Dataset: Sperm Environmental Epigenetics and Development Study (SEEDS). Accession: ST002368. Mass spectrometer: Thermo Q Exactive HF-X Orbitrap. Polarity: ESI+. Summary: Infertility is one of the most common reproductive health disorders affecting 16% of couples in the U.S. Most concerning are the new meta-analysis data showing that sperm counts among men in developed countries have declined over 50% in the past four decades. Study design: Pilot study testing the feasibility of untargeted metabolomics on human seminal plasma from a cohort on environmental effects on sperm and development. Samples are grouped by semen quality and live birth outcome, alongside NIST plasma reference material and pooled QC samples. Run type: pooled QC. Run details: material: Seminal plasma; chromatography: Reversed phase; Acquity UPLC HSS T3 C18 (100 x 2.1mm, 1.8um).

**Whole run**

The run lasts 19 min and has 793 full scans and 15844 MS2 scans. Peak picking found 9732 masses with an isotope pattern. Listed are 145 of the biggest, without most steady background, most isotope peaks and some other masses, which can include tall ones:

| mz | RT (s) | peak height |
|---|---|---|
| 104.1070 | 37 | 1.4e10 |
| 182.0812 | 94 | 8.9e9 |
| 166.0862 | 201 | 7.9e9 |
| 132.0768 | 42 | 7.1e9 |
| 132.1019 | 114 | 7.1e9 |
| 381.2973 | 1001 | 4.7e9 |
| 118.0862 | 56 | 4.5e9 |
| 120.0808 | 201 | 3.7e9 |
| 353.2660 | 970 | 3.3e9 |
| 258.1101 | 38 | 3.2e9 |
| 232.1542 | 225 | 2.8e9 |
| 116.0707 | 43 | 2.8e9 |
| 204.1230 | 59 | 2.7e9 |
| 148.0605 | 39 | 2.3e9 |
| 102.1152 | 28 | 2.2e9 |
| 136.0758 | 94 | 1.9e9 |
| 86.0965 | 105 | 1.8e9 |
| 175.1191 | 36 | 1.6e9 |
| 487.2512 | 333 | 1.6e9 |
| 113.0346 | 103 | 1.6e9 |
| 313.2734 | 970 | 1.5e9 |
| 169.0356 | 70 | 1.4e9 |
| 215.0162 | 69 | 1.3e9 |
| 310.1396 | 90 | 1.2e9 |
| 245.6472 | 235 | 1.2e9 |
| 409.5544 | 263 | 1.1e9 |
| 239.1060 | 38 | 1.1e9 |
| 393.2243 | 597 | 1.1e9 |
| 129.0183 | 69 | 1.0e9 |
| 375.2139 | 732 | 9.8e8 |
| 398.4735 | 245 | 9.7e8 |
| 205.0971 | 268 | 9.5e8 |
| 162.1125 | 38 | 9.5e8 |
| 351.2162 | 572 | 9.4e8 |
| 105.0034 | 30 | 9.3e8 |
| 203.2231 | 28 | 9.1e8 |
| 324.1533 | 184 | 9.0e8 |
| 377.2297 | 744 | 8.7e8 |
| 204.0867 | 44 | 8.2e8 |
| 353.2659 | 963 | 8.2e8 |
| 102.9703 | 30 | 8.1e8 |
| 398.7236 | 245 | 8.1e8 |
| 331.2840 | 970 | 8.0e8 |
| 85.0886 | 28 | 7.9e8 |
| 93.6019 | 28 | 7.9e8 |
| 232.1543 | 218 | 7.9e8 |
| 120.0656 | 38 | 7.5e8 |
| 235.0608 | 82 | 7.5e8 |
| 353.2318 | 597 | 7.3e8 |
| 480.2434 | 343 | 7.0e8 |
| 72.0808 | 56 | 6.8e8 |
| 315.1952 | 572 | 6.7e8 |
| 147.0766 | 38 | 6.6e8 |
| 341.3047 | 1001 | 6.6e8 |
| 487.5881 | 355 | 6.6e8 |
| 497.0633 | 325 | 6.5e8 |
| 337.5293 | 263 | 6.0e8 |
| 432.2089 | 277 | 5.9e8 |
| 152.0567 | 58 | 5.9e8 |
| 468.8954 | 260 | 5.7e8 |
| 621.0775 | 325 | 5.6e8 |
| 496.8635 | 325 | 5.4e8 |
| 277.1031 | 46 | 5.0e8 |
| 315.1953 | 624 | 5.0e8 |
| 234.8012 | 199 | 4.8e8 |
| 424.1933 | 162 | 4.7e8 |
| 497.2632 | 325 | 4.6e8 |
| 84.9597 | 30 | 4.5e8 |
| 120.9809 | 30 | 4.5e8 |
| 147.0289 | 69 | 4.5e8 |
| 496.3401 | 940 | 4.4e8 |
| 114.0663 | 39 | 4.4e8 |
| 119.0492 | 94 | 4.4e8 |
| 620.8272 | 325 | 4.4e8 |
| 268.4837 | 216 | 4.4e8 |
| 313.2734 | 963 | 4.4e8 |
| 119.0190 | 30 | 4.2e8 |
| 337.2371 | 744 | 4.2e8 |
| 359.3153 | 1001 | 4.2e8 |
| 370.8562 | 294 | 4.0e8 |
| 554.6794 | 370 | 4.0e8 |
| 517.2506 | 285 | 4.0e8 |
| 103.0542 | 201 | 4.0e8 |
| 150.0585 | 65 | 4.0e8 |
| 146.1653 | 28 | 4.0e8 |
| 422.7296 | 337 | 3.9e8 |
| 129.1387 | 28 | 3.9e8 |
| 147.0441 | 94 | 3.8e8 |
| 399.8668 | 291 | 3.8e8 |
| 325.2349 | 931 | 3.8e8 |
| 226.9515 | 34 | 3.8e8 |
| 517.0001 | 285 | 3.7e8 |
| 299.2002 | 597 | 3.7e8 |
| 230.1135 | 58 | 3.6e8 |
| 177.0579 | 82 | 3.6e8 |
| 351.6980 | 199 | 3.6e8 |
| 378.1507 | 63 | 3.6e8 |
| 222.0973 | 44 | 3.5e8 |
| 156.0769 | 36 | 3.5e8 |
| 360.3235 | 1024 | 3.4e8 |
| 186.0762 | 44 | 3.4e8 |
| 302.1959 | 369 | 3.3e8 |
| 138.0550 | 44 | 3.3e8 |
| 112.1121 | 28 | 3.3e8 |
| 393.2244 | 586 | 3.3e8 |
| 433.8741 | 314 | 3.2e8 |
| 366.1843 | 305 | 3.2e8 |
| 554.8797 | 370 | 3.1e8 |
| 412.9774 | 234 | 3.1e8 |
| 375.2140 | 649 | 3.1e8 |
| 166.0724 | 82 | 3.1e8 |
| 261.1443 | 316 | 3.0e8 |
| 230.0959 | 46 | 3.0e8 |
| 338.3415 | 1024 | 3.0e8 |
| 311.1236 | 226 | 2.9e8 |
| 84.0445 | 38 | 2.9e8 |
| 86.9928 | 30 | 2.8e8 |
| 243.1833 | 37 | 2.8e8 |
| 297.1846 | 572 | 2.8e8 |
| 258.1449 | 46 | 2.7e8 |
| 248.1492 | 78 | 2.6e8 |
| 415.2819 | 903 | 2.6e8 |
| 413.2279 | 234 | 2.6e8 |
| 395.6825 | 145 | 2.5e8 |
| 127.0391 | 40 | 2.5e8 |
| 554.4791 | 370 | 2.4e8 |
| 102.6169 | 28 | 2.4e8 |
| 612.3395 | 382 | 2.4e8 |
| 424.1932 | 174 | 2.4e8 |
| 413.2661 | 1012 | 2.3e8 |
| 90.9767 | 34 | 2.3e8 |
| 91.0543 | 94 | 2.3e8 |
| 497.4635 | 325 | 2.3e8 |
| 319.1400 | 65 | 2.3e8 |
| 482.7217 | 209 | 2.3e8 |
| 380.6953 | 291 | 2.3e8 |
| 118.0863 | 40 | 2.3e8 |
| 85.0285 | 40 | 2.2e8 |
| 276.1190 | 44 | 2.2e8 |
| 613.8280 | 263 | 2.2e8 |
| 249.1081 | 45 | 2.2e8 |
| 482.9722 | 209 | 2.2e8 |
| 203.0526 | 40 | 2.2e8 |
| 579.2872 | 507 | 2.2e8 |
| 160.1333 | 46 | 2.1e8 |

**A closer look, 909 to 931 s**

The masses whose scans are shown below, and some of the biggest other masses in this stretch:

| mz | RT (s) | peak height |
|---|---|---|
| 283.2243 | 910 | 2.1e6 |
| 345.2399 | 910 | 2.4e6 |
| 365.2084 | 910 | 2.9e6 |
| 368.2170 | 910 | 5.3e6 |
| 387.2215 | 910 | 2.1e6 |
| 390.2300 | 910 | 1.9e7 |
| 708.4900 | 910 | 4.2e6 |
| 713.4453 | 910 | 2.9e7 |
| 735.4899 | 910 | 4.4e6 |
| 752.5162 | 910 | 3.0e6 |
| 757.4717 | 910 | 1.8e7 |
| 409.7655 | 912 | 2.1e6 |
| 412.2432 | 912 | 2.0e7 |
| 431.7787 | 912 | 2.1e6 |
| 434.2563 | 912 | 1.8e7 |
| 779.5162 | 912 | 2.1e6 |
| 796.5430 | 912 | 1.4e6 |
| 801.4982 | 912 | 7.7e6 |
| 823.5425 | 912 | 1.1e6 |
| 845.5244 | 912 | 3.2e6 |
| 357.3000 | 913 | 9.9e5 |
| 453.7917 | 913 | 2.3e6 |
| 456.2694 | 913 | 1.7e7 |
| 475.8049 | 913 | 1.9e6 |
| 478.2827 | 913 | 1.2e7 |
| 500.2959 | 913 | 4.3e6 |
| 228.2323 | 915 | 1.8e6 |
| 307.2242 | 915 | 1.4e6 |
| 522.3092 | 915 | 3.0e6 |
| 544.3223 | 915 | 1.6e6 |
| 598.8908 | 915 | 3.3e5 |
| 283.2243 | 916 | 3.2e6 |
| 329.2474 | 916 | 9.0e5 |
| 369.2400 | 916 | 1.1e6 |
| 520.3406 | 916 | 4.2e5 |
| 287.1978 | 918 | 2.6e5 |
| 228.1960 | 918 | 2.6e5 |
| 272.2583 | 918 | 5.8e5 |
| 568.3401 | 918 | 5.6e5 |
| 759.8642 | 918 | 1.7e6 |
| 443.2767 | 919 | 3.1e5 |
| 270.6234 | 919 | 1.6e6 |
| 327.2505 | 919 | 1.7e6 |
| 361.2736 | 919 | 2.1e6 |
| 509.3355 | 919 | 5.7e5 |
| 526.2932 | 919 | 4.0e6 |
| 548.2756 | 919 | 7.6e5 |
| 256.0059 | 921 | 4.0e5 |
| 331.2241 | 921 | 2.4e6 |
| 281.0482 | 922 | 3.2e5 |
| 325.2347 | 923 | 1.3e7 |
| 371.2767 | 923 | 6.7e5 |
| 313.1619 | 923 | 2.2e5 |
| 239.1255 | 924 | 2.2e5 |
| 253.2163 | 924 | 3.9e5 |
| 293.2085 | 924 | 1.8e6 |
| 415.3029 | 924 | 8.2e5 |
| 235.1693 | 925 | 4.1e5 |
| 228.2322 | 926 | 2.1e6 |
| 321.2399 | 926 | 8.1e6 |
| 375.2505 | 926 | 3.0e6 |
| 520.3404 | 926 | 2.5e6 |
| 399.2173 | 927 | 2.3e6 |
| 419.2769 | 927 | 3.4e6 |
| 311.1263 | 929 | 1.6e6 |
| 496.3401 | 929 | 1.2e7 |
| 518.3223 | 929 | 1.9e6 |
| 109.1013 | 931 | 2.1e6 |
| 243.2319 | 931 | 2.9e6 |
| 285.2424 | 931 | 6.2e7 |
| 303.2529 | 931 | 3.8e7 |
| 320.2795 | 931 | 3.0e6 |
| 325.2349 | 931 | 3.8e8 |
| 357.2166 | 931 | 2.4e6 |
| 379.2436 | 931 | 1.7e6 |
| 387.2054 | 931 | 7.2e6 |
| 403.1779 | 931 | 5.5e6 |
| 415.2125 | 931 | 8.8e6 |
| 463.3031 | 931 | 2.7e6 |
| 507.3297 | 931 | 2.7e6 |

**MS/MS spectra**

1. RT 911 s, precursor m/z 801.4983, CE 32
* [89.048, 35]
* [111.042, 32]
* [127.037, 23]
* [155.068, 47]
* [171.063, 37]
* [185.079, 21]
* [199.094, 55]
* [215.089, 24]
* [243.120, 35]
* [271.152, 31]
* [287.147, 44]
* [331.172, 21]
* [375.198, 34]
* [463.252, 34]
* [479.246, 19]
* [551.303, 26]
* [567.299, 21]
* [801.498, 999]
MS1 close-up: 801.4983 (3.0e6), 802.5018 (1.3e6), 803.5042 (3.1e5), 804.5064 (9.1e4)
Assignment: Tentatively Triton X-100.13, CC(C)(C)CC(C)(C)c1ccc(OCCOCCOCCOCCOCCOCCOCCOCCOCCOCCOCCOCCOCCO)cc1 (C40H74O14, [M+Na]+).
Structure candidates for C40H74O14 [M+Na]+, most likely first:
0.54 Triton X-100.13, CC(C)(C)CC(C)(C)c1ccc(OCCOCCOCCOCCOCCOCCOCCOCCOCCOCCOCCOCCOCCO)cc1
0.05 CCCCCCCCc1ccc(OCCOCCOCCOCCOCCOCCOCCOCCOCCOCCOCCOCCOCCO)cc1
0.41 other
Peak formulas, by exact mass:
m/z 111.042 C4H8NaO2+
m/z 127.037 C4H8NaO3+
m/z 155.068 C6H12NaO3+
m/z 171.063 C6H12NaO4+
m/z 185.079 C7H14NaO4+
m/z 199.094 C8H16NaO4+
m/z 215.089 C8H16NaO5+
m/z 243.120 C10H20NaO5+
m/z 271.152 C12H24NaO5+
m/z 287.147 C12H24NaO6+
m/z 375.198 C16H32NaO8+
m/z 463.252 C20H40NaO10+
m/z 479.246 C20H40NaO11+
m/z 551.303 C24H48NaO12+
m/z 567.299 C24H48NaO13+
m/z 801.498 precursor

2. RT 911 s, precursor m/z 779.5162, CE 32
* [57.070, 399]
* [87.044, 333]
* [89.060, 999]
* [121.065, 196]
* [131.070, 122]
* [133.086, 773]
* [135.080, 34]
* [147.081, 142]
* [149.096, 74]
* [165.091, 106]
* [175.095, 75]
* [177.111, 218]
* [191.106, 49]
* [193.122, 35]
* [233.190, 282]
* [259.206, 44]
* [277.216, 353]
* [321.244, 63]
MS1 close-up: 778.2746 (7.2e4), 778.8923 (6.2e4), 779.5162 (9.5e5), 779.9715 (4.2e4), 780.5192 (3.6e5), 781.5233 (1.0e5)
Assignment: Comes out with scan 1, and together they fit one molecule, C40H74O14, as [M+Na]+ there and [M+H]+ here. Tentatively Triton X-100.13, CC(C)(C)CC(C)(C)c1ccc(OCCOCCOCCOCCOCCOCCOCCOCCOCCOCCOCCOCCOCCO)cc1 (C40H74O14, [M+H]+). Class: Benzene and substituted derivatives.
Structure candidates for C40H74O14 [M+H]+, most likely first:
0.53 Triton X-100.13, CC(C)(C)CC(C)(C)c1ccc(OCCOCCOCCOCCOCCOCCOCCOCCOCCOCCOCCOCCOCCO)cc1
0.05 CCCCCCCCc1ccc(OCCOCCOCCOCCOCCOCCOCCOCCOCCOCCOCCOCCOCCO)cc1
0.42 other
Peak formulas, by exact mass:
m/z 57.070 C4H9+
m/z 87.044 C4H7O2+
m/z 89.060 C4H9O2+
m/z 121.065 C8H9O+
m/z 131.070 C6H11O3+
m/z 133.086 C6H13O3+
m/z 147.081 C10H11O+
m/z 149.096 C10H13O+
m/z 165.091 C10H13O2+
m/z 177.111 C8H17O4+
m/z 233.190 C16H25O+
m/z 259.206 C18H27O+
m/z 277.216 C18H29O2+
m/z 321.244 C20H33O3+

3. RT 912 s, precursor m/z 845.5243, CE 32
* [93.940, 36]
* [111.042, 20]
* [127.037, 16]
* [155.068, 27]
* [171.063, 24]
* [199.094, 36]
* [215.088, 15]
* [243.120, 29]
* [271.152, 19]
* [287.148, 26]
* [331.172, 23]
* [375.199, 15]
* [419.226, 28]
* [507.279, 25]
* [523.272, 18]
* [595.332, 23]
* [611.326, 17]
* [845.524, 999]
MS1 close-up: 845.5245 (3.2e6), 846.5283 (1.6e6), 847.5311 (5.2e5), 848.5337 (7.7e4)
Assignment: Likely formula C42H78O15 ([M+Na]+, ion C42H78NaO15+).
Structure candidates for C42H78O15 [M+Na]+, most likely first:
0.29 Triton X-100.14, CC(C)(C)CC(C)(C)c1ccc(OCCOCCOCCOCCOCCOCCOCCOCCOCCOCCOCCOCCOCCOCCO)cc1
0.16 CCCCCCCCc1ccc(OCCOCCOCCOCCOCCOCCOCCOCCOCCOCCOCCOCCOCCOCCO)cc1
0.55 other
Peak formulas, by exact mass:
m/z 111.042 C4H8NaO2+
m/z 127.037 C4H8NaO3+
m/z 155.068 C6H12NaO3+
m/z 171.063 C6H12NaO4+
m/z 199.094 C8H16NaO4+
m/z 243.120 C10H20NaO5+
m/z 271.152 C12H24NaO5+
m/z 287.148 C12H24NaO6+
m/z 331.172 C14H28NaO7+
m/z 375.199 C16H32NaO8+
m/z 419.226 C18H36NaO9+
m/z 523.272 C22H44NaO12+
m/z 845.524 precursor

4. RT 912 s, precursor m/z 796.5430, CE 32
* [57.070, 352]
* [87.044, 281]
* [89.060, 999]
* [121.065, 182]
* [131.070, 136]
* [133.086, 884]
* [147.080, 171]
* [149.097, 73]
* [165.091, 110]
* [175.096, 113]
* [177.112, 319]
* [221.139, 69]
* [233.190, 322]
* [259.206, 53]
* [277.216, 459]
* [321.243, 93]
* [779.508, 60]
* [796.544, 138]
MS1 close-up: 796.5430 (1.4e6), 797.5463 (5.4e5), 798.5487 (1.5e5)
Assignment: Appears at about the same time as scan 1, and together they fit one molecule, C40H74O14, as [M+Na]+ there and [M+NH4]+ here. That would make the ion C40H78NO14+.
Structure candidates for C40H74O14 [M+NH4]+, most likely first:
0.48 Triton X-100.13, CC(C)(C)CC(C)(C)c1ccc(OCCOCCOCCOCCOCCOCCOCCOCCOCCOCCOCCOCCOCCO)cc1
0.15 CCCCCCCCc1ccc(OCCOCCOCCOCCOCCOCCOCCOCCOCCOCCOCCOCCOCCO)cc1
0.37 other
Peak formulas, by exact mass:
m/z 57.070 C4H9+
m/z 87.044 C4H7O2+
m/z 89.060 C4H9O2+
m/z 121.065 C8H9O+
m/z 131.070 C6H11O3+
m/z 133.086 C6H13O3+
m/z 147.080 C10H11O+
m/z 149.097 C10H13O+
m/z 165.091 C10H13O2+
m/z 175.096 C8H15O4+
m/z 177.112 C8H17O4+
m/z 221.139 C10H21O5+
m/z 233.190 C16H25O+
m/z 259.206 C18H27O+
m/z 277.216 C18H29O2+
m/z 321.243 C20H33O3+
m/z 796.544 precursor

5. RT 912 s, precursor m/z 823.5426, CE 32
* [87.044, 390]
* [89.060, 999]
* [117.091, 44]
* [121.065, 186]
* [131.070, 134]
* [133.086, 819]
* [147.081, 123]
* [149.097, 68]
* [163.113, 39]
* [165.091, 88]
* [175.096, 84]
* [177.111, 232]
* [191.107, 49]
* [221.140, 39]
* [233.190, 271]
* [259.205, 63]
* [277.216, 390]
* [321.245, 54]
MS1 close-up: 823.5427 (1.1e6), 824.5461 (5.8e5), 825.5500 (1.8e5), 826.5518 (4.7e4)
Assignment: Appears at about the same time as scan 3, and together they fit one molecule, C42H78O15, as [M+Na]+ there and [M+H]+ here. The ion is then C42H79O15+.
Structure candidates for C42H78O15 [M+H]+, most likely first:
0.33 Triton X-100.14, CC(C)(C)CC(C)(C)c1ccc(OCCOCCOCCOCCOCCOCCOCCOCCOCCOCCOCCOCCOCCOCCO)cc1
0.27 CCCCCCCCc1ccc(OCCOCCOCCOCCOCCOCCOCCOCCOCCOCCOCCOCCOCCOCCO)cc1
0.40 other
Peak formulas, by exact mass:
m/z 87.044 C4H7O2+
m/z 89.060 C4H9O2+
m/z 117.091 C6H13O2+
m/z 121.065 C8H9O+
m/z 131.070 C6H11O3+
m/z 133.086 C6H13O3+
m/z 147.081 C10H11O+
m/z 149.097 C10H13O+
m/z 165.091 C10H13O2+
m/z 175.096 C8H15O4+
m/z 177.111 C8H17O4+
m/z 191.107 C12H15O2+
m/z 233.190 C16H25O+
m/z 259.205 C18H27O+
m/z 277.216 C18H29O2+

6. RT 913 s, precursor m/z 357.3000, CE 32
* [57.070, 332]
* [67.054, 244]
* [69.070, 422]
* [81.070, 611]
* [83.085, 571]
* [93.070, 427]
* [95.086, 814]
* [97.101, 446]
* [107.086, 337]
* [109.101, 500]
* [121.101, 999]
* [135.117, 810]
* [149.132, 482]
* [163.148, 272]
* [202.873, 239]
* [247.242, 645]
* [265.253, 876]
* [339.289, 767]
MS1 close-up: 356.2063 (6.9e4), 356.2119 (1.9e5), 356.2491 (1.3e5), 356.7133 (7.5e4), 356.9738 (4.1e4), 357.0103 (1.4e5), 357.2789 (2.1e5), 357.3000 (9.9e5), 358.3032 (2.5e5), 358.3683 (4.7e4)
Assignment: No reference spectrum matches. Formula: undetermined. Neutral losses: H2O to 339.289. Fragments with one fitting formula: 149.132 C11H17+, 135.117 C10H15+, 121.101 C9H13+, 109.101 C8H13+, 107.086 C8H11+, 97.101 C7H13+, 95.086 C7H11+, 93.070 C7H9+, 83.085 C6H11+, 81.070 C6H9+, 69.070 C5H9+, 67.054 C5H7+, 57.070 C4H9+.

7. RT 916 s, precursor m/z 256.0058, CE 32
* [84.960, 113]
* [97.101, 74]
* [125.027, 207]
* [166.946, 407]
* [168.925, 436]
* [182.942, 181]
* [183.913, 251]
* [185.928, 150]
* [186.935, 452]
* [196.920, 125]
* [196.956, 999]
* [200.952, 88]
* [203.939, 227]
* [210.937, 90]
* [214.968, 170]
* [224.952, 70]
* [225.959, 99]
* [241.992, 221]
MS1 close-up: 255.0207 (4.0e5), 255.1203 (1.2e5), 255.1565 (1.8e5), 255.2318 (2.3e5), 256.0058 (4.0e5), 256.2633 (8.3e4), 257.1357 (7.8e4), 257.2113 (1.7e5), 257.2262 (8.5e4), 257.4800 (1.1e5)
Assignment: Reads as inorganic or metal-containing ion.

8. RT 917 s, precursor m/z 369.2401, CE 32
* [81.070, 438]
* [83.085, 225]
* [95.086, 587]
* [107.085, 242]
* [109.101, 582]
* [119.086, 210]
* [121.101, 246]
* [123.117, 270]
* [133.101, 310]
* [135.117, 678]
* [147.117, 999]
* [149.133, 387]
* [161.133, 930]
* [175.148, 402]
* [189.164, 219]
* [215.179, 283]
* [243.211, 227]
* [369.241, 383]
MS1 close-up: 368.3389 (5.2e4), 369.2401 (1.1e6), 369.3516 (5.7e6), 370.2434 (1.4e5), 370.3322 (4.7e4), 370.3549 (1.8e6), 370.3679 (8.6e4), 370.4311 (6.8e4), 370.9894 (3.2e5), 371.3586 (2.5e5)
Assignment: Likely formula C22H34O3 ([M+Na]+, ion C22H34NaO3+).
Structure candidates for C22H34O3 [M+Na]+, most likely first:
0.12 3Beta-Hydroxy-23,24-Bisnorchol-5-Enic Acid, CC(C(=O)O)C1CCC2C3CC=C4CC(O)CCC4(C)C3CCC12C
0.07 Androstanolone propionate, CCC(=O)OC1CCC2C3CCC4CC(=O)CCC4(C)C3CCC12C
0.05 COC(=O)CC1CCC2C3CC=C4CC(O)CCC4(C)C3CCC12C
0.76 other
Peak formulas, by exact mass:
m/z 81.070 C6H9+
m/z 83.085 C6H11+
m/z 95.086 C7H11+
m/z 107.085 C8H11+
m/z 109.101 C8H13+
m/z 119.086 C9H11+
m/z 121.101 C9H13+
m/z 123.117 C9H15+
m/z 133.101 C10H13+
m/z 135.117 C10H15+
m/z 147.117 C11H15+
m/z 149.133 C11H17+
m/z 161.133 C12H17+
m/z 175.148 C13H19+
m/z 189.164 C14H21+
m/z 215.179 C16H23+
m/z 243.211 C18H27+
m/z 369.241 precursor

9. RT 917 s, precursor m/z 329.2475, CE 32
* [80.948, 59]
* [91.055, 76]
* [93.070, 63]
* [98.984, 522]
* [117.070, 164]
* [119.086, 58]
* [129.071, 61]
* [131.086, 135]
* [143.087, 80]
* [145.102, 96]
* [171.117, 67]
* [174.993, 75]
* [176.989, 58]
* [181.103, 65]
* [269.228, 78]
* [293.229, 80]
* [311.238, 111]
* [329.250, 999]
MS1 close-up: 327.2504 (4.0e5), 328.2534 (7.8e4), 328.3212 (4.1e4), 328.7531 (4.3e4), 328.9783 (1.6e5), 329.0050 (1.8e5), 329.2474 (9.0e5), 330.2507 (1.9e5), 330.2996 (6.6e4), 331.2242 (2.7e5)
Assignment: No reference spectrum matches. Formula: undetermined. Neutral losses: H2O to 311.238. Fragments with one fitting formula: 171.117 C13H15+, 145.102 C11H13+, 131.086 C10H11+, 117.070 C9H9+, 93.070 C7H9+, 91.055 C7H7+.

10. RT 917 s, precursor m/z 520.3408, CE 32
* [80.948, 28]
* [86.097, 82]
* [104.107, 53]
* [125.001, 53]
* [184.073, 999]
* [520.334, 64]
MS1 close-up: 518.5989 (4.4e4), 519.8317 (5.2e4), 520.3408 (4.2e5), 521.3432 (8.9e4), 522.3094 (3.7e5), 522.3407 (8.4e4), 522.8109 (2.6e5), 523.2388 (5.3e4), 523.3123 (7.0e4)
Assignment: Fragments are those of a lysophosphatidylcholine. Mass fits LPC 18:2, C26H50NO7P, as [M+H]+.
Peak formulas, by exact mass:
m/z 86.097 C5H12N+
m/z 104.107 C5H14NO+
m/z 125.001 C2H6O4P+
m/z 184.073 C5H15NO4P+
m/z 520.334 precursor

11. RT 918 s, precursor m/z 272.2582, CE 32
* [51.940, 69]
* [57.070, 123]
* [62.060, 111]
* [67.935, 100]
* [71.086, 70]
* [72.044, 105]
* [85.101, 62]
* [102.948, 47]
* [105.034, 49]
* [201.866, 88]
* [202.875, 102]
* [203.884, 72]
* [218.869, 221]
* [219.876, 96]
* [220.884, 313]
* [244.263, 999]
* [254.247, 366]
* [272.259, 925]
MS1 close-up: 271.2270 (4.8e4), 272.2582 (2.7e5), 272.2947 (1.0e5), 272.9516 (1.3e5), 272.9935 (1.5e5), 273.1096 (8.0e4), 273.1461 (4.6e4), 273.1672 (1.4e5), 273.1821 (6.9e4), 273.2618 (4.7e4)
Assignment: The ion is C16H34NO2+.
Peak formulas, by exact mass:
m/z 57.070 C4H9+
m/z 62.060 C2H8NO+
m/z 71.086 C5H11+
m/z 72.044 C3H6NO+
m/z 85.101 C6H13+
m/z 244.263 C15H34NO+ (CO lost)
m/z 254.247 C16H32NO+ (H2O lost)
m/z 272.259 precursor

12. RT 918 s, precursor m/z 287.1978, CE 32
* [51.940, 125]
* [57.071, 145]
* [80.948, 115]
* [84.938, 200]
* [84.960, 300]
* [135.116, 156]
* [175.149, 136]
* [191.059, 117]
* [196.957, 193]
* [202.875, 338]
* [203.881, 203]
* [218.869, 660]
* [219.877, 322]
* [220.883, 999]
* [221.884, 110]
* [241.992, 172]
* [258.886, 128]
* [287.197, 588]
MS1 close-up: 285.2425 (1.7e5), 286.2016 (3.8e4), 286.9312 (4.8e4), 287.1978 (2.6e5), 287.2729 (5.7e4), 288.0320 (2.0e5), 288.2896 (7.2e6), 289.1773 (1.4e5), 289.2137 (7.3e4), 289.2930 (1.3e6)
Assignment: Reads as inorganic or metal-containing ion. A better scan would help confirm this.

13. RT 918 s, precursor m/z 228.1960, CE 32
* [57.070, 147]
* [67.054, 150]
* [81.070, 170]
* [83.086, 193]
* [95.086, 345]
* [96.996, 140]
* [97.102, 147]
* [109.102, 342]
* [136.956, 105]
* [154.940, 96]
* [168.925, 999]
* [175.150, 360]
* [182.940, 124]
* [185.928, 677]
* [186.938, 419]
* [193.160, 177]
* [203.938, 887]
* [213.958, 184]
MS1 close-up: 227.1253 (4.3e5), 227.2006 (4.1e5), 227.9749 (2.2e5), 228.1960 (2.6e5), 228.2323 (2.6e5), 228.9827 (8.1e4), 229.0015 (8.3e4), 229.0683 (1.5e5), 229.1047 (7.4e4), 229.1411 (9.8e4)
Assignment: Best ion formula, uncertain: C13H26NO2+. A better scan would help confirm this. The spectrum may be mixed.

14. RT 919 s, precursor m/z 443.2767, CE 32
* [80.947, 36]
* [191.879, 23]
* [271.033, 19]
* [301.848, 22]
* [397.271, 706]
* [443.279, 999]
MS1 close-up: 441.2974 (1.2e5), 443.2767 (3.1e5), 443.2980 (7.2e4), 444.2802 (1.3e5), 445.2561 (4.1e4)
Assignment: Best ion formula, uncertain: C25H40NaO5+.
Peak formulas, by exact mass:
m/z 397.271 C24H38NaO3+ (CH2O2 lost)
m/z 443.279 precursor

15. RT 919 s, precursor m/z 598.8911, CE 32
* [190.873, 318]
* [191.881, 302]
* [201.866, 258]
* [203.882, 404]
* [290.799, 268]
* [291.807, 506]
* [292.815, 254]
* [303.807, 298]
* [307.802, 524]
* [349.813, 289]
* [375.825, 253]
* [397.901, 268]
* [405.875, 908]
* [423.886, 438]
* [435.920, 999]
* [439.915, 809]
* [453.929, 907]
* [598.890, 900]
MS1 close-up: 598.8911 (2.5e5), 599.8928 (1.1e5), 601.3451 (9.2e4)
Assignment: Reads as inorganic or metal-containing ion.

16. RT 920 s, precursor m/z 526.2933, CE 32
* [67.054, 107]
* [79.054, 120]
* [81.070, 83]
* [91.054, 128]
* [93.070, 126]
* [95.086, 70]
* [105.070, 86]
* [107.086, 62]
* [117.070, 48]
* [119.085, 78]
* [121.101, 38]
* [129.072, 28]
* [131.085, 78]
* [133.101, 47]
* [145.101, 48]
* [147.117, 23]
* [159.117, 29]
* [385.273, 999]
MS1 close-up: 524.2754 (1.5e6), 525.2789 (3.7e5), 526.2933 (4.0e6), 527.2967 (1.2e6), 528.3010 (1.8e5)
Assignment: Level 3: LPE 22:6 | C27H44NO7P | [M+H]+. The chain is known only by its carbons and double bonds.
Peak formulas, by exact mass:
m/z 67.054 C5H7+
m/z 79.054 C6H7+
m/z 81.070 C6H9+
m/z 91.054 C7H7+
m/z 93.070 C7H9+
m/z 95.086 C7H11+
m/z 105.070 C8H9+
m/z 107.086 C8H11+
m/z 117.070 C9H9+
m/z 119.085 C9H11+
m/z 131.085 C10H11+
m/z 133.101 C10H13+
m/z 145.101 C11H13+
m/z 385.273 C25H37O3+

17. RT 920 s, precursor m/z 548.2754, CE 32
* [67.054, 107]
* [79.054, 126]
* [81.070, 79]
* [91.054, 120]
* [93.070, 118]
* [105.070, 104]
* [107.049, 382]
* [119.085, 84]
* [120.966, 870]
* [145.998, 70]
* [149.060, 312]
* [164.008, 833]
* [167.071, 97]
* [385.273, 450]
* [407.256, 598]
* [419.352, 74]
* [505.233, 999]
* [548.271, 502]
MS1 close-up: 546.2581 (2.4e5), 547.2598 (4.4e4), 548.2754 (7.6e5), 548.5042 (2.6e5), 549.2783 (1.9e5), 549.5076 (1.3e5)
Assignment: Appears at about the same time as scan 16, and together they fit one molecule, C27H44NO7P, as [M+H]+ there and [M+Na]+ here. Going by this scan only: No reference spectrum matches. Formula: undetermined. Neutral losses: C2H8NO4P to 407.256. Fragments with one fitting formula: 167.071 C9H11O3+, 119.085 C9H11+, 107.049 C7H7O+, 105.070 C8H9+, 93.070 C7H9+, 91.054 C7H7+, 81.070 C6H9+, 79.054 C6H7+, 67.054 C5H7+.

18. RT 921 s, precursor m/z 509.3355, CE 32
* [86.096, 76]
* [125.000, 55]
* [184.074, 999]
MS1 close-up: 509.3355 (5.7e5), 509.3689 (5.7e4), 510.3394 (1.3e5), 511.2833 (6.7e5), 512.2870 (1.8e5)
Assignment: The ion is C24H50N2O7P+.
Structure candidates for C24H49N2O7P [M+H]+, most likely first:
0.14 CCCCCCCCCCCCCCCC(=O)NC(COP(=O)([O-])OCC[N+](C)(C)C)C(=O)O
0.86 other
Peak formulas, by exact mass:
m/z 86.096 C5H12N+
m/z 125.000 C2H6O4P+
m/z 184.074 C5H15NO4P+

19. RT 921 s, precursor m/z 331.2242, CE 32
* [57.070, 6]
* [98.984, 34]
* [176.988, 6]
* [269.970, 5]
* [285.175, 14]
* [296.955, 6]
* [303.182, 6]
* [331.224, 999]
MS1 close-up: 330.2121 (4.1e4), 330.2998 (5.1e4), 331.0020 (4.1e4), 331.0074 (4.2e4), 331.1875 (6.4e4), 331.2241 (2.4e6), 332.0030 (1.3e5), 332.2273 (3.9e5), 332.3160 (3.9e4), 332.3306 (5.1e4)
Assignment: The ion is C19H32NaO3+. This ion alone may not settle the call.
Peak formulas, by exact mass:
m/z 57.070 C4H9+
m/z 331.224 precursor

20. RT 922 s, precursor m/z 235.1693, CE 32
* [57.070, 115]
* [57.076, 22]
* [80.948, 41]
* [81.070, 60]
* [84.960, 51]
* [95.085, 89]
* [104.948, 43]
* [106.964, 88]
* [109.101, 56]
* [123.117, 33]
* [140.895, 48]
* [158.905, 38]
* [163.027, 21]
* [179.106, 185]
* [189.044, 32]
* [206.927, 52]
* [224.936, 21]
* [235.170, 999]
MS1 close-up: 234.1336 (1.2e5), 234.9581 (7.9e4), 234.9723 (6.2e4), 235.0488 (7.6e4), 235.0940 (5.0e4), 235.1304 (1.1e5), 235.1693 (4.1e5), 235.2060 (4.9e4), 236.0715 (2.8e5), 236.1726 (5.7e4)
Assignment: The ion is C15H23O2+.
Structure candidates for C15H22O2 [M+H]+, most likely first:
0.09 3,5-Ditert-butyl-4-hydroxybenzaldehyde, CC(C)(C)c1cc(C=O)cc(C(C)(C)C)c1O
0.09 3,5-Di-tert-butylsalicylaldehyde, CC(C)(C)c1cc(C=O)c(O)c(C(C)(C)C)c1
0.82 other
Peak formulas, by exact mass:
m/z 57.070 C4H9+
m/z 81.070 C6H9+
m/z 95.085 C7H11+
m/z 109.101 C8H13+
m/z 123.117 C9H15+
m/z 179.106 C11H15O2+ (C4H8 lost)
m/z 235.170 precursor

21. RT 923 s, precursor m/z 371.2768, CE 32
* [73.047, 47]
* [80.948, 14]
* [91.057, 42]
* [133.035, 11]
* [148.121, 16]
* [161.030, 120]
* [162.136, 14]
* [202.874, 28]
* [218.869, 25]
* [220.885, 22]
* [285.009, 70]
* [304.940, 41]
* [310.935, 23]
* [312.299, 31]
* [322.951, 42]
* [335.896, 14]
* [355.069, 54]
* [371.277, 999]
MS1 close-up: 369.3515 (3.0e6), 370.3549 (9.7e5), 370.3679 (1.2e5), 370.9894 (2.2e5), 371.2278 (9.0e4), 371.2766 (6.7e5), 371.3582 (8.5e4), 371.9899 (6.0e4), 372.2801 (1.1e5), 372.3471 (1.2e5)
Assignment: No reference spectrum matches. Formula: undetermined.

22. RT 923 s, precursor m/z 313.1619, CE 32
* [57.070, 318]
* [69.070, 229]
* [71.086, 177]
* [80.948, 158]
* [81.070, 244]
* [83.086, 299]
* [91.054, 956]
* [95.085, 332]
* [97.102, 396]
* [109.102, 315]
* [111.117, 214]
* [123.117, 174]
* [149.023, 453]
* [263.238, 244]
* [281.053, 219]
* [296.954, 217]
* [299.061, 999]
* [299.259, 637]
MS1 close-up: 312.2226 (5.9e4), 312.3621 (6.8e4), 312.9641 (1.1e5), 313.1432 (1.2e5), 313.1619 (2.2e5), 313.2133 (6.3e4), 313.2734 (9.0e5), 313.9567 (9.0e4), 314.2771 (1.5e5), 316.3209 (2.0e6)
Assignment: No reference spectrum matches. Formula: undetermined. Fragments with one fitting formula: 123.117 C9H15+, 111.117 C8H15+, 109.102 C8H13+, 97.102 C7H13+, 95.085 C7H11+, 91.054 C7H7+, 83.086 C6H11+, 81.070 C6H9+, 71.086 C5H11+, 69.070 C5H9+, 57.070 C4H9+. Commonly read as 91.054 (benzyl or tropylium), though other structures fit. The spectrum may be mixed.

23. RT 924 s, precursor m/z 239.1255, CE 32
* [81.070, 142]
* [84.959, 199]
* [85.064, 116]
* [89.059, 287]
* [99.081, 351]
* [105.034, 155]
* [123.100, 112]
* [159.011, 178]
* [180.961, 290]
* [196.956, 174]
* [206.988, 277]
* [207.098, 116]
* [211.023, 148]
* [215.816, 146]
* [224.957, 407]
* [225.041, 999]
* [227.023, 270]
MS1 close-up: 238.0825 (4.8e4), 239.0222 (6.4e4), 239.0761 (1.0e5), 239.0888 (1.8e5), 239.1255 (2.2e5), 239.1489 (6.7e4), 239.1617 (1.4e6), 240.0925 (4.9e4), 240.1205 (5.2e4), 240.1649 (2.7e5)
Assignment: Reads as metal adduct ion. The spectrum may be mixed.

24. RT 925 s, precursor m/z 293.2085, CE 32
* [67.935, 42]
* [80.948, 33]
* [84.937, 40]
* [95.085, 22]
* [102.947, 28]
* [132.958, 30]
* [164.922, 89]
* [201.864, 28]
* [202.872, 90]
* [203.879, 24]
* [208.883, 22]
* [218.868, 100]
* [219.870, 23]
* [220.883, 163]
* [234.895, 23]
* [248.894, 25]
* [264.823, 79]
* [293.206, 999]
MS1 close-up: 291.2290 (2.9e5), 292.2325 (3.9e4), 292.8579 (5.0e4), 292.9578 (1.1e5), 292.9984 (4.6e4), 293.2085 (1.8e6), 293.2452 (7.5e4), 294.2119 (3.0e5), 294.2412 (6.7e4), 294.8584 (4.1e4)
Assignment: Reads as inorganic or metal-containing ion.

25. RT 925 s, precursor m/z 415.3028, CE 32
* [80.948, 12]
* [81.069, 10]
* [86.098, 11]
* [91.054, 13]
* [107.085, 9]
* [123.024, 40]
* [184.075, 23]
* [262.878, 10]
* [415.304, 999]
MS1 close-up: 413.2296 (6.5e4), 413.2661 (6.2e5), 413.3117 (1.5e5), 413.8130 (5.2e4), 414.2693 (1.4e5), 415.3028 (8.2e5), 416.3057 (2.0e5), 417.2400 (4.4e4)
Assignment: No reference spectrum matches. Formula: undetermined. Fragments with one fitting formula: 107.085 C8H11+, 91.054 C7H7+, 81.069 C6H9+. Commonly read as 91.054 (benzyl or tropylium), though other structures fit.

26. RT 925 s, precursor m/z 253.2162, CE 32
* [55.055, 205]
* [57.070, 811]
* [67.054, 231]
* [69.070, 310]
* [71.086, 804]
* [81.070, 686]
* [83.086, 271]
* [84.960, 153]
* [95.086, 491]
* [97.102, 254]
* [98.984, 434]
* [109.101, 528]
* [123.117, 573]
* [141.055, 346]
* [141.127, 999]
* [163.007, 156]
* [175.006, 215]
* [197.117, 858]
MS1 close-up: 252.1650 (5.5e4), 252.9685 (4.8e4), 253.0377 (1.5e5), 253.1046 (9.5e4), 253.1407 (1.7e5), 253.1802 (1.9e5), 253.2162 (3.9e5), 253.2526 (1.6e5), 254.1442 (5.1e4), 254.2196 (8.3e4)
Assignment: The ion is C16H29O2+.
Peak formulas, by exact mass:
m/z 55.055 C4H7+
m/z 57.070 C4H9+
m/z 67.054 C5H7+
m/z 69.070 C5H9+
m/z 71.086 C5H11+
m/z 81.070 C6H9+
m/z 83.086 C6H11+
m/z 95.086 C7H11+
m/z 97.102 C7H13+
m/z 109.101 C8H13+
m/z 123.117 C9H15+
m/z 141.127 C9H17O+

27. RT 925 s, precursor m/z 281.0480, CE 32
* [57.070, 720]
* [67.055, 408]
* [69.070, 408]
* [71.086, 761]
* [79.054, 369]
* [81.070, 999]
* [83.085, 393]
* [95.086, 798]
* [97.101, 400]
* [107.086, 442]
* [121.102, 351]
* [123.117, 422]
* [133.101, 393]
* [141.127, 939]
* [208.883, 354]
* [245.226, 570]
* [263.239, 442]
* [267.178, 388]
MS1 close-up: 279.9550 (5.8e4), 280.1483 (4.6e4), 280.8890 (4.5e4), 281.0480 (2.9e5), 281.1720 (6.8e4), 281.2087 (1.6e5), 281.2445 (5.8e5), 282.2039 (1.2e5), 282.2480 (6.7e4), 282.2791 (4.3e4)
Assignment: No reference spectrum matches. Formula: undetermined. Fragments with one fitting formula: 107.086 C8H11+, 95.086 C7H11+, 81.070 C6H9+, 79.054 C6H7+, 71.086 C5H11+, 69.070 C5H9+, 67.055 C5H7+, 57.070 C4H9+. The spectrum may be mixed.

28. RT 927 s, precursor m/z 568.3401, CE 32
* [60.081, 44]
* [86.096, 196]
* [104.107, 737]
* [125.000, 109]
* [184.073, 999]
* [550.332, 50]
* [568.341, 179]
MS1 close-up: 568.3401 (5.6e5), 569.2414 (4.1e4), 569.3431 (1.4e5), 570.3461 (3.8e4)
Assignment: LPC 22:6, C30H50NO7P, [M+H]+; lysophosphatidylcholine by its class-specific fragments.
Peak formulas, by exact mass:
m/z 60.081 C3H10N+
m/z 86.096 C5H12N+
m/z 104.107 C5H14NO+
m/z 125.000 C2H6O4P+
m/z 184.073 C5H15NO4P+
m/z 568.341 precursor

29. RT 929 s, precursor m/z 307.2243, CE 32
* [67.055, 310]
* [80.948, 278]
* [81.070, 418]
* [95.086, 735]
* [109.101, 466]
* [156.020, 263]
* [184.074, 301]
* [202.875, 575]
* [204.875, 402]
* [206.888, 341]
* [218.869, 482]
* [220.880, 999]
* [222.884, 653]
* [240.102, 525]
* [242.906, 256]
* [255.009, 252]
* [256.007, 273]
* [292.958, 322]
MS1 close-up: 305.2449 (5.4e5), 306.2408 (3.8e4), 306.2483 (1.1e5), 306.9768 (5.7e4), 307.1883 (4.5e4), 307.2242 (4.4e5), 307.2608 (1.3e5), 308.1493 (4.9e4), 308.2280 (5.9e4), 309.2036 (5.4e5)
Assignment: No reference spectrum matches. Formula: undetermined. Fragments with one fitting formula: 109.101 C8H13+, 95.086 C7H11+, 81.070 C6H9+, 67.055 C5H7+.

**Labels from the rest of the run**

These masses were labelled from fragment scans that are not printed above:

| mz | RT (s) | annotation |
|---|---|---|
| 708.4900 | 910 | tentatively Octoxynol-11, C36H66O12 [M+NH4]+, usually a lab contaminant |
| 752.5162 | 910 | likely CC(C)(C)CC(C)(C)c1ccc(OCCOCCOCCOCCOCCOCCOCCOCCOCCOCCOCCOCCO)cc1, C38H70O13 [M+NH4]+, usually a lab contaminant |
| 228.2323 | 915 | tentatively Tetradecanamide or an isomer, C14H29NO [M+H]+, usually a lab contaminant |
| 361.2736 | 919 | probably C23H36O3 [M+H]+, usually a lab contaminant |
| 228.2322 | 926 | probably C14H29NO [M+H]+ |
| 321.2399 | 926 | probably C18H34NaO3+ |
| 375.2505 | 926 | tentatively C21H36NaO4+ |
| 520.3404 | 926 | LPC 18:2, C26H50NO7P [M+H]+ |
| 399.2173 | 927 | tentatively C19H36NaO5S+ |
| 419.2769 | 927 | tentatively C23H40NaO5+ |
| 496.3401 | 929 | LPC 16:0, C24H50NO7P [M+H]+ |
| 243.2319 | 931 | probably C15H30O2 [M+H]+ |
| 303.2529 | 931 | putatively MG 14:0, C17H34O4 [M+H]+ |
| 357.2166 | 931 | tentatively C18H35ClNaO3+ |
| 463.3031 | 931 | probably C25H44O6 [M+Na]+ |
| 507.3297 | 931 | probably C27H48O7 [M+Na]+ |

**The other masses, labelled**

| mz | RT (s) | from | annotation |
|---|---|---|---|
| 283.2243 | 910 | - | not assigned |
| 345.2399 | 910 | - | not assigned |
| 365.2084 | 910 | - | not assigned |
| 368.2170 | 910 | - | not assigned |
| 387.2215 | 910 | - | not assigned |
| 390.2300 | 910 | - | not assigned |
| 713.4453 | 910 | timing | probably [M+Na]+ of the molecule that gives 708.4900 (tentatively Octoxynol-11), usually a lab contaminant |
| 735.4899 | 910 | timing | probably [M+H]+ of the molecule that gives 752.5162 (C38H70O13), usually a lab contaminant |
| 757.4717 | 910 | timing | probably [M+Na]+ of the molecule that gives 752.5162 (C38H70O13), usually a lab contaminant |
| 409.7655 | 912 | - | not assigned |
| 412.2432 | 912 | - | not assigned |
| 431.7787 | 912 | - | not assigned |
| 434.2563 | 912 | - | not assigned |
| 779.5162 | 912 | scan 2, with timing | probably [M+H]+ of the molecule that gives 801.4982 (tentatively Triton X-100.13), usually a lab contaminant |
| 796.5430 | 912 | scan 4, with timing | probably [M+NH4]+ of the molecule that gives 801.4982 (tentatively Triton X-100.13), usually a lab contaminant |
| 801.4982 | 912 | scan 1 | tentatively Triton X-100.13, C40H74O14 [M+Na]+, usually a lab contaminant |
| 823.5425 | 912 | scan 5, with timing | probably [M+H]+ of the molecule that gives 845.5244 (C42H78O15) |
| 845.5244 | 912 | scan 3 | probably C42H78O15 [M+Na]+ |
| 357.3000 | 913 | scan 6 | not assigned |
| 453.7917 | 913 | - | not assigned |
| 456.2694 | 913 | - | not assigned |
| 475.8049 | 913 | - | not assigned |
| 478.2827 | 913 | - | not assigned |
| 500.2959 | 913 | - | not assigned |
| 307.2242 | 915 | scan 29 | not assigned |
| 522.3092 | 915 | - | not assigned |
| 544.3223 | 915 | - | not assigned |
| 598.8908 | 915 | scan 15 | probably an inorganic or metal-containing ion |
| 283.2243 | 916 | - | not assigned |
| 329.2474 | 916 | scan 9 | not assigned |
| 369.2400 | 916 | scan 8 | probably C22H34O3 [M+Na]+ |
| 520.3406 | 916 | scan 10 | LPC 18:2, C26H50NO7P [M+H]+ |
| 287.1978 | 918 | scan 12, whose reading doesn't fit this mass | not assigned |
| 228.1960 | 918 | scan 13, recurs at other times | tentatively C13H26NO2+ (the spectrum may be mixed) (perhaps background, or a peak's tail) |
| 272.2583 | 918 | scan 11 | C16H34NO2+ |
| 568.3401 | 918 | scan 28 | LPC 22:6, C30H50NO7P [M+H]+ |
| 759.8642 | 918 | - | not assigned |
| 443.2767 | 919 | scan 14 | tentatively C25H40NaO5+ |
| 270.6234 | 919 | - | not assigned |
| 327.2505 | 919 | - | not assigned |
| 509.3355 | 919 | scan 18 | C24H50N2O7P+ |
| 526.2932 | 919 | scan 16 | LPE 22:6, C27H44NO7P [M+H]+ |
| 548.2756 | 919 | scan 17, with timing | probably [M+Na]+ of the molecule that gives 526.2932 (LPE 22:6) |
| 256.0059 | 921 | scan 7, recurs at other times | probably an inorganic or metal-containing ion (perhaps background, or a peak's tail) |
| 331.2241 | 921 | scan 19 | probably C19H32NaO3+ |
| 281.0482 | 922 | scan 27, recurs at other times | not assigned (perhaps background, or a peak's tail) |
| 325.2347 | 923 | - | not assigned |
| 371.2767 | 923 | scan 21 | not assigned |
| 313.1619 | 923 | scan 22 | not assigned |
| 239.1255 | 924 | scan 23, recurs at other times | probably a metal adduct ion (perhaps background, or a peak's tail) |
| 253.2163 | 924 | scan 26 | C16H29O2+ |
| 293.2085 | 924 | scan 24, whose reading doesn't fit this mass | not assigned |
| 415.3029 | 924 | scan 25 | not assigned |
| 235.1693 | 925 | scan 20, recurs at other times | C15H23O2+ (perhaps background, or a peak's tail) |
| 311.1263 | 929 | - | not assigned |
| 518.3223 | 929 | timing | probably [M+Na]+ of the molecule that gives 496.3401 (LPC 16:0) |
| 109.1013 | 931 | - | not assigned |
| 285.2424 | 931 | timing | probably [M+H-H2O]+ of the molecule that gives 303.2529 (putatively MG 14:0) |
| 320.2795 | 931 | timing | probably [M+NH4]+ of the molecule that gives 303.2529 (putatively MG 14:0) |
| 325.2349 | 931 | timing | probably [M+Na]+ of the molecule that gives 303.2529 (putatively MG 14:0) |
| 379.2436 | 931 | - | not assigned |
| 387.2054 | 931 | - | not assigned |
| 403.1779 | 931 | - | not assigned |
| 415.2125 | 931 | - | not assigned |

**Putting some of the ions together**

- At 910 s, 3 masses probably come from one molecule, likely CC(C)(C)CC(C)(C)c1ccc(OCCOCCOCCOCCOCCOCCOCCOCCOCCOCCOCCOCCO)cc1 (C38H70O13), usually a lab contaminant: 752.5162 [M+NH4]+, 735.4899 [M+H]+ and 757.4717 [M+Na]+.
- At 910 s, 2 masses probably come from one molecule, tentatively Octoxynol-11 (C36H66O12), usually a lab contaminant: 708.4900 [M+NH4]+ and 713.4453 [M+Na]+.
- At 912 s, 3 masses probably come from one molecule, tentatively Triton X-100.13 (C40H74O14), usually a lab contaminant: 801.4982 [M+Na]+, 779.5162 [M+H]+ and 796.5430 [M+NH4]+.
- At 912 s, 2 masses probably come from one molecule, C42H78O15: 845.5244 [M+Na]+ and 823.5425 [M+H]+.
- At 919 s, 2 masses probably come from one molecule, LPE 22:6 (C27H44NO7P): 526.2932 [M+H]+ and 548.2756 [M+Na]+.
- At 929 s, 2 masses probably come from one molecule, LPC 16:0 (C24H50NO7P): 496.3401 [M+H]+ and 518.3223 [M+Na]+.
- At 931 s, 4 masses probably come from one molecule, putatively MG 14:0 (C17H34O4): 303.2529 [M+H]+, 325.2349 [M+Na]+, 320.2795 [M+NH4]+ and 285.2424 [M+H-H2O]+.